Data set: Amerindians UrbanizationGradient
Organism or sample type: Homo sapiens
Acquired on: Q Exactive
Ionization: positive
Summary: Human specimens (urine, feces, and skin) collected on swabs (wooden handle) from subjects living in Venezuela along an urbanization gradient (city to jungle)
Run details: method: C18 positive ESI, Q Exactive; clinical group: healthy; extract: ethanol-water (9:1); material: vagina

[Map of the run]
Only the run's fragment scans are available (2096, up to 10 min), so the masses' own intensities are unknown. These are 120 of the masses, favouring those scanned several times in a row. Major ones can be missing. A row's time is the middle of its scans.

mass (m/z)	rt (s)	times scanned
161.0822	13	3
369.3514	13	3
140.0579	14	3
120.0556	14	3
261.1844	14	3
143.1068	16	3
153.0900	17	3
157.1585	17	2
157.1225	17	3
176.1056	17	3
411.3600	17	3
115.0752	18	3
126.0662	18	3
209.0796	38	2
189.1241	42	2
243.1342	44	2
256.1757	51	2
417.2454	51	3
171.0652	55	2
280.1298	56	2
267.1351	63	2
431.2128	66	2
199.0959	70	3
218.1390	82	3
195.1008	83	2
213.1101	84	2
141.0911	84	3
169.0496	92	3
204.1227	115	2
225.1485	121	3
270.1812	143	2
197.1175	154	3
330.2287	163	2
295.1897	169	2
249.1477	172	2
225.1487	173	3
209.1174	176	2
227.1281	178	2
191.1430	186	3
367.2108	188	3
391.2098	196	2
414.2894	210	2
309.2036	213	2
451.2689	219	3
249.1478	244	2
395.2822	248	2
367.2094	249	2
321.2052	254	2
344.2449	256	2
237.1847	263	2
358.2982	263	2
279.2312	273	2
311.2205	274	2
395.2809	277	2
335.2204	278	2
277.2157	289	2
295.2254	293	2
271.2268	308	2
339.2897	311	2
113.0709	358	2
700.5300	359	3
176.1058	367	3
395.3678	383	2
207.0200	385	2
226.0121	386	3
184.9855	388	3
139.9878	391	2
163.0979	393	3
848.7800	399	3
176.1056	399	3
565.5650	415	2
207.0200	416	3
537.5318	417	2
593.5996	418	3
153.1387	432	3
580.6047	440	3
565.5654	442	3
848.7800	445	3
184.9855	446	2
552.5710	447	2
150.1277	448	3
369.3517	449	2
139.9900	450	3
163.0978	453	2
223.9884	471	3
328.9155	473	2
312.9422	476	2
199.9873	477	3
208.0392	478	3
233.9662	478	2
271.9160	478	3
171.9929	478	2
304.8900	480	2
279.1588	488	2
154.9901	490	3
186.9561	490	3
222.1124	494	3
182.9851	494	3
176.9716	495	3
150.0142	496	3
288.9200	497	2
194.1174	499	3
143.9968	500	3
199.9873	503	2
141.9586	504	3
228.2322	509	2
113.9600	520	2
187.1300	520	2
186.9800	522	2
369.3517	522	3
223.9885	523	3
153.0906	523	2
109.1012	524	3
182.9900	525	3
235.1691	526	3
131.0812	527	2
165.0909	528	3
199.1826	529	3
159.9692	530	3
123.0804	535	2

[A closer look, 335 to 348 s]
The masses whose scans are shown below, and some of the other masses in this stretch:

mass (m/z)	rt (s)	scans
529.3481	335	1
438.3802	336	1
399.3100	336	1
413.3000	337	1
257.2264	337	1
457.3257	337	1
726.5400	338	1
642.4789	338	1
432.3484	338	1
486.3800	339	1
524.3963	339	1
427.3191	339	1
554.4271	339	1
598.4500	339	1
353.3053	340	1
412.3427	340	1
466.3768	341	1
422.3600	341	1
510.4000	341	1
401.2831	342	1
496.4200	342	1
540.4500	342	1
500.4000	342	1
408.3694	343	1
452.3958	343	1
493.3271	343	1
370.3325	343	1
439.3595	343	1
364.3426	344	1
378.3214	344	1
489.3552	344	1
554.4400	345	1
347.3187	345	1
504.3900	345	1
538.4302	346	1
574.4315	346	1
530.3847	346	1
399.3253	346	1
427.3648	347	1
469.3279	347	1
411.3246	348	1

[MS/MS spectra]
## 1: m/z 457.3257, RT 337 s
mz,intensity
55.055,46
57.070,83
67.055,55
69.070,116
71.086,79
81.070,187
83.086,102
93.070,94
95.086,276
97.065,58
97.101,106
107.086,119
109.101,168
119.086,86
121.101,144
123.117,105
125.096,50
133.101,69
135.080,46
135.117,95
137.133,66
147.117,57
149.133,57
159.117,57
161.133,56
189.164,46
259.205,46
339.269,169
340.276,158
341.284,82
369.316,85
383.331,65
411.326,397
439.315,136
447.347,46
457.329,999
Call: Precursor loses H2O to 439.315. Small ions: 109.101 C8H13+, 107.086 C8H11+, 95.086 C7H11+, 81.070 C6H9+, 69.070 C5H9+. Candidate ion formulas, none certain: C29H46O2P+, score 0.12.

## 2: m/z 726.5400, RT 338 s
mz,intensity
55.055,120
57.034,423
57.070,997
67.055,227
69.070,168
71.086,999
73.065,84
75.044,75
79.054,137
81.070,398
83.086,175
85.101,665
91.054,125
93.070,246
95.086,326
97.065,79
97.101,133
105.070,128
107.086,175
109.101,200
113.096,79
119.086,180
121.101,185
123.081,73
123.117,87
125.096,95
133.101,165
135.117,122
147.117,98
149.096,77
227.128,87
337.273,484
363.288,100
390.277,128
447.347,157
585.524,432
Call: Precursor loses C2H8NO4P to 585.524. Fragments: 337.273 C21H37O3+, 85.101 C6H13+, 71.086 C5H11+, 57.070 C4H9+. Ion formula probably C41H77NO7P+. Confidence 0.50.

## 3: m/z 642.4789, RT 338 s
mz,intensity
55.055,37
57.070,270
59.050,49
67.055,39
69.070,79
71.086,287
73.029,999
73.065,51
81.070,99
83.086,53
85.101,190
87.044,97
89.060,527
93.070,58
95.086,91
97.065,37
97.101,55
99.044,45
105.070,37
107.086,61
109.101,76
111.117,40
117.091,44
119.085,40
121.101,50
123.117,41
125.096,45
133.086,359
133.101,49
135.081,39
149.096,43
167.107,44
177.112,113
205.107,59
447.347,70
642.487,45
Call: C32H68NO11+; most likely C32H64O11 as [M+NH4]+. No structure assigned. This scan alone may not settle the call. Confidence 0.90.
Possible structures for C32H64O11 [M+NH4]+ (probability): CCCCCCCCCCCCCOCCOCCOCCOCCOCCOCCOCCOCCOCCOC=O (in silico) 12% | CCCCCCCCCCCCCOCCOCCOCCOCCOCCOCCOCCOCCOCCC(=O)O 4% | other 84%

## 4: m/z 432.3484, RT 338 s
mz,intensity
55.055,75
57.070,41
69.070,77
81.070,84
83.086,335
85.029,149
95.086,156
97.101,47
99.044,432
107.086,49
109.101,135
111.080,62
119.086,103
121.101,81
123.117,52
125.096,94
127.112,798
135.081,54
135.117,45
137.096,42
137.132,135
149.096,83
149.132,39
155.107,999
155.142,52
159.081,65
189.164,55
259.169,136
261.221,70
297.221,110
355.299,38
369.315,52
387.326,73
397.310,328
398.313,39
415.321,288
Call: Precursor loses NH3 to 415.321, H2O + NH3 to 397.310. Candidate ion formulas, none certain: C27H46NO3+, score 0.88; C24H50NO3S+, score 0.09. Under C27H46NO3+: fragment formulas: 155.107 C9H15O2+, 127.112 C8H15O+, 99.044 C5H7O2+.

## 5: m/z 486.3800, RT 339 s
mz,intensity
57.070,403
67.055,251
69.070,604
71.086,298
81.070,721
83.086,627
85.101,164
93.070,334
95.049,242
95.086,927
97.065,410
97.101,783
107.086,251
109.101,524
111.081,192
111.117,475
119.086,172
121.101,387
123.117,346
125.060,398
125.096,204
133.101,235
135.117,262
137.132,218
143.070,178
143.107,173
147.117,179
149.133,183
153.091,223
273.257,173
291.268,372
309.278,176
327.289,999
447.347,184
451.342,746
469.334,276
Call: Precursor loses H2O + NH3 to 451.342. Ion formula probably C27H52NO6+. Confidence 0.59.

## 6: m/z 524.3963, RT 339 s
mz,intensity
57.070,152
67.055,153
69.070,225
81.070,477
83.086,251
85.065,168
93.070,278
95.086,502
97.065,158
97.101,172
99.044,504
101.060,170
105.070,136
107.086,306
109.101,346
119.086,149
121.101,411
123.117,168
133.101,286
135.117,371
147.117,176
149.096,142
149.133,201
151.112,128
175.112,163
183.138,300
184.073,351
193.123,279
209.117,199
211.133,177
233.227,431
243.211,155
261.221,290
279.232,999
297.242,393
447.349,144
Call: Small ions: 135.117 C10H15+, 109.101 C8H13+, 107.086 C8H11+, 95.086 C7H11+, 81.070 C6H9+. Candidate ion formulas, none certain: C30H54NO6+, score 0.45.

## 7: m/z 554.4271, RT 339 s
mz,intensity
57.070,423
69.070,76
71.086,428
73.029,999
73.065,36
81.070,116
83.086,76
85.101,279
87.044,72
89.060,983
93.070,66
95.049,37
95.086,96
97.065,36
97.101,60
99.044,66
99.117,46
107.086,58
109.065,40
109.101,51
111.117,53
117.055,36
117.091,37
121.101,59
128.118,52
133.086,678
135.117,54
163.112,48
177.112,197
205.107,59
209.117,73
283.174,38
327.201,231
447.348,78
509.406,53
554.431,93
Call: C28H60NO9+; most likely C28H56O9 as [M+NH4]+. No structure assigned. This scan alone may not settle the call. Confidence 0.90.
Possible structures for C28H56O9 [M+NH4]+ (probability): CCCCCCCCCCCCCC(=O)OCCOCCOCCOCCOCCOCCOCCO 23% | other 77%

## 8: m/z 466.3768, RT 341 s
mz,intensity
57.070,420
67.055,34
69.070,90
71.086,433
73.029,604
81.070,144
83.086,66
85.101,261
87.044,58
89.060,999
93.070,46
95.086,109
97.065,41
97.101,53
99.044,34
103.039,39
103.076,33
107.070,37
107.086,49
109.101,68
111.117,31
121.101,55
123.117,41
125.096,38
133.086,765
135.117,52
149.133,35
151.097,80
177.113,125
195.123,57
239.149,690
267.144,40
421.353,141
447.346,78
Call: Ion formula probably C24H52NO7+. This scan alone may not settle the call. Confidence 0.66.
Possible structures for C24H48O7 [M+NH4]+ (probability): CCCCCCCCCCCCCC(=O)OCCOCCOCCOCCOCCO 4% | CCCCCCCCCCCCCOCCOCCOCCOCCOCCOC=O (in silico) 4% | CCCCCCCCCCCCOCCOCCOCCOCCOCCOC(C)=O 3% | other 89%

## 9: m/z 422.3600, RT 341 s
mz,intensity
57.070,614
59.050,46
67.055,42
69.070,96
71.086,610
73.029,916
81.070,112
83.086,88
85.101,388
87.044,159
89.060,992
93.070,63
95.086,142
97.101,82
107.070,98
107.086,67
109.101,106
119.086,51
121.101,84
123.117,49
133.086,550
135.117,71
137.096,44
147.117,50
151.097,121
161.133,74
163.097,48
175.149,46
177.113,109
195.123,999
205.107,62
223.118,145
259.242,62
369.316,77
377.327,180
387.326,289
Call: Small ions: 89.060 C4H9O2+, 85.101 C6H13+, 73.029 C3H5O2+, 71.086 C5H11+, 57.070 C4H9+. Often a marker: 89.060 (polyethylene glycol unit); isomers are possible.

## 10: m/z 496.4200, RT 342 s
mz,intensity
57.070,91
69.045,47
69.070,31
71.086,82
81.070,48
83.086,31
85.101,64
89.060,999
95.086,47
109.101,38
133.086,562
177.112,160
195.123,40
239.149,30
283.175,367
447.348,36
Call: Fragments: 283.175 C12H27O7+, 85.101 C6H13+, 71.086 C5H11+, 57.070 C4H9+. C26H58NO7+; most likely C26H54O7 as [M+NH4]+. No structure assigned. Confidence 0.88.

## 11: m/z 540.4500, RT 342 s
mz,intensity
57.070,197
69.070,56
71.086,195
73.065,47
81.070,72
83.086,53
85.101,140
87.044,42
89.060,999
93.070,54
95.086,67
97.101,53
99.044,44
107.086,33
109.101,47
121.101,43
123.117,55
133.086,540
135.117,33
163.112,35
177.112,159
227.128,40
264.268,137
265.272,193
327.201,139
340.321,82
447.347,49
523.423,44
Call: C28H62NO8+; most likely C28H58O8 as [M+NH4]+. No structure assigned. Confidence 0.81. Class: Organooxygen compounds. This scan alone may not settle the call.
Possible structures for C28H58O8 [M+NH4]+ (probability): CCCCCCCCCCCCCCOCCOCCOCCOCCOCCOCCOCCO 32% | other 68%

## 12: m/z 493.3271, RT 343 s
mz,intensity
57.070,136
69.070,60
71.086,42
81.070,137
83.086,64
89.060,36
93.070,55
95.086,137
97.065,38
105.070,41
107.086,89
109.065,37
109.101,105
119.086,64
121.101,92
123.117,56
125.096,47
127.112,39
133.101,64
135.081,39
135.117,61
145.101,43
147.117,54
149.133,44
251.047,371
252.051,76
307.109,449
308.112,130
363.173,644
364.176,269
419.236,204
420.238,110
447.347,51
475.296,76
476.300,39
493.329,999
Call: Assigned product ions: 109.101 C8H13+, 107.086 C8H11+, 95.086 C7H11+, 83.086 C6H11+, 81.070 C6H9+, 57.070 C4H9+. Ion formula probably C30H46NaO4+.

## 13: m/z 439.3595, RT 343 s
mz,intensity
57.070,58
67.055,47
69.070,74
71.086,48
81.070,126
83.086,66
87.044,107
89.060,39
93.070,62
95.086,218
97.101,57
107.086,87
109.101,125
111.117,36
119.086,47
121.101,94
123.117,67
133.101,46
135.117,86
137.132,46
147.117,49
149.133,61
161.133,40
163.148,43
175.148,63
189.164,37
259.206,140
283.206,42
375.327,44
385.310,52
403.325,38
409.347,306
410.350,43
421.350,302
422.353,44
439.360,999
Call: Precursor loses H2O to 421.350. Ion formula probably C30H47O2+. This scan alone may not settle the call. Confidence 0.78.

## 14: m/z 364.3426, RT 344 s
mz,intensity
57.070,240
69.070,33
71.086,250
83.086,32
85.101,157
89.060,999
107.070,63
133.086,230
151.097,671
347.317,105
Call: Precursor loses NH3 to 347.317. Assigned ions: 151.097 C6H15O4+, 71.086 C5H11+, 57.070 C4H9+. [M+NH4]+ of C20H42O4; a weak lead is 2-[2-(2-tetradecoxyethoxy)ethoxy]ethanol, CCCCCCCCCCCCCCOCCOCCOCCO or something close to it. Confidence 0.59. Class: Organooxygen compounds.

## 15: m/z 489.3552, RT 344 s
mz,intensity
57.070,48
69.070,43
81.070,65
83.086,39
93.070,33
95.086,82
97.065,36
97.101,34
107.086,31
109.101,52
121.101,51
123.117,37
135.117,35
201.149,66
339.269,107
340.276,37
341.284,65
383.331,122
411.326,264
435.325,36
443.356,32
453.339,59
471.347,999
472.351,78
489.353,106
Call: Precursor loses H2O to 471.347. Fragment formulas: 471.347 C30H47O4+, 411.326 C28H43O2+, 383.331 C27H43O+, 339.269 C24H35O+, 201.149 C11H21O3+, 95.086 C7H11+. Ion formula probably C30H49O5+. Confidence 0.59.

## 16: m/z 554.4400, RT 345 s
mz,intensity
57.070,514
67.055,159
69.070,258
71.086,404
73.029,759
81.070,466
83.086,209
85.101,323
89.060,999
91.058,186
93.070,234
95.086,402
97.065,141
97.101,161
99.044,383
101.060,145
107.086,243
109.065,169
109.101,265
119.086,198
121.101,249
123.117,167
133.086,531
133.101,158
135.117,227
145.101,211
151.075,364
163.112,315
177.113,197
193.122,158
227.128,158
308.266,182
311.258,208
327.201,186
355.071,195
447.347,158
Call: C32H60NO6+; most likely C32H56O6 as [M+NH4]+. No structure assigned. This scan alone may not settle the call. Confidence 0.82.

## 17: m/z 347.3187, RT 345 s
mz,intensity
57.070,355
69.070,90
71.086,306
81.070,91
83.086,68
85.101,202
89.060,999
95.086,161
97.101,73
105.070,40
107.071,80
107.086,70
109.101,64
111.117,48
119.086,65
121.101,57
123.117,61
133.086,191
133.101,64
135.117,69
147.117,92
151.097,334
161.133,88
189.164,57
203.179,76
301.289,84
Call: Comes out with scan 14, and together they fit one molecule, C20H42O4, as [M+NH4]+ there and [M+H]+ here. From this scan alone: Small ions: 95.086 C7H11+, 89.060 C4H9O2+, 85.101 C6H13+, 71.086 C5H11+, 57.070 C4H9+. Often a marker: 89.060 (polyethylene glycol unit); isomers are possible.

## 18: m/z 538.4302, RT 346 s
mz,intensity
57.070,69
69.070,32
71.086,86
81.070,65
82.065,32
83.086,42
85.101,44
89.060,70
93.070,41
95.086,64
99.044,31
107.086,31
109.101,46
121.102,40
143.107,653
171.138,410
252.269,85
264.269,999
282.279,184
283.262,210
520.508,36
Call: Ion formula probably C28H60NO8+. This scan alone may not settle the call. Confidence 0.75.

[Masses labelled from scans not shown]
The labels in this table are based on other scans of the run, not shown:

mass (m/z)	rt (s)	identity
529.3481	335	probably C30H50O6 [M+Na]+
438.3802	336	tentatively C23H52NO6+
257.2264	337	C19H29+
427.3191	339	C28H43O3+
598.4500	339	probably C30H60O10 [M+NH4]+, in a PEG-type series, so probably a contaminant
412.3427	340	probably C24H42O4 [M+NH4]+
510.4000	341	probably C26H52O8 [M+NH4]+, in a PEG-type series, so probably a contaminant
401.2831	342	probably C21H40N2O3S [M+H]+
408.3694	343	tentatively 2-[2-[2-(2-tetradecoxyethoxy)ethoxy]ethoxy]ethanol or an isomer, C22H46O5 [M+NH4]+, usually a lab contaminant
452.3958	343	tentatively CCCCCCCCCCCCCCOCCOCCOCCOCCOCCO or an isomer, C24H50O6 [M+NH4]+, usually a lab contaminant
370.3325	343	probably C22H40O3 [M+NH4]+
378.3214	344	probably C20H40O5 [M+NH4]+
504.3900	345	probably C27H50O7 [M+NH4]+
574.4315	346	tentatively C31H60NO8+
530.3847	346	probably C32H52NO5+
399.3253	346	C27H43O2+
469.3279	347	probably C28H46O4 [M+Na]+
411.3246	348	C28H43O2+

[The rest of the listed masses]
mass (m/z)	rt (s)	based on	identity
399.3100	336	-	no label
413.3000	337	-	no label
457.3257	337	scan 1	no label
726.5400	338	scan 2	tentatively C41H77NO7P+
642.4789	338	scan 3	probably C32H64O11 [M+NH4]+, in a PEG-type series, so probably a contaminant
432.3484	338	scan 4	no label
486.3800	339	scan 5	tentatively C27H52NO6+
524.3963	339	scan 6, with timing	probably [M+NH4]+ of the molecule that gives 529.3481 (C30H50O6)
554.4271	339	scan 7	probably C28H56O9 [M+NH4]+, in a PEG-type series, so probably a contaminant
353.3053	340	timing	probably [M+H]+ of the molecule that gives 370.3325 (C22H40O3)
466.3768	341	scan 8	tentatively C24H52NO7+, in a PEG-type series, so probably a contaminant
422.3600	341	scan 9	no label
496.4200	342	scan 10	probably C26H54O7 [M+NH4]+, in a PEG-type series, so probably a contaminant
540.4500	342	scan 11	probably C28H58O8 [M+NH4]+, in a PEG-type series, so probably a contaminant
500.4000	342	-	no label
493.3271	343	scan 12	tentatively C30H46NaO4+
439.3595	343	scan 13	tentatively C30H47O2+
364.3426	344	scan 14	tentatively 2-[2-(2-tetradecoxyethoxy)ethoxy]ethanol or an isomer, C20H42O4 [M+NH4]+, usually a lab contaminant
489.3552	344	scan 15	tentatively C30H49O5+
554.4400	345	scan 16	probably C32H56O6 [M+NH4]+
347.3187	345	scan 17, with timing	probably [M+H]+ of the molecule that gives 364.3426 (tentatively 2-[2-(2-tetradecoxyethoxy)ethoxy]ethanol or an isomer), usually a lab contaminant
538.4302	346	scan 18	tentatively C28H60NO8+
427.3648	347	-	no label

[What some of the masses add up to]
- At 335 s, 2 masses probably come from one molecule, C30H50O6: 529.3481 [M+Na]+ and 524.3963 [M+NH4]+.
- At 343 s, 2 masses probably come from one molecule, C22H40O3: 370.3325 [M+NH4]+ and 353.3053 [M+H]+.
- At 344 s, 2 masses probably come from one molecule, tentatively 2-[2-(2-tetradecoxyethoxy)ethoxy]ethanol or an isomer (C20H42O4), usually a lab contaminant: 364.3426 [M+NH4]+ and 347.3187 [M+H]+.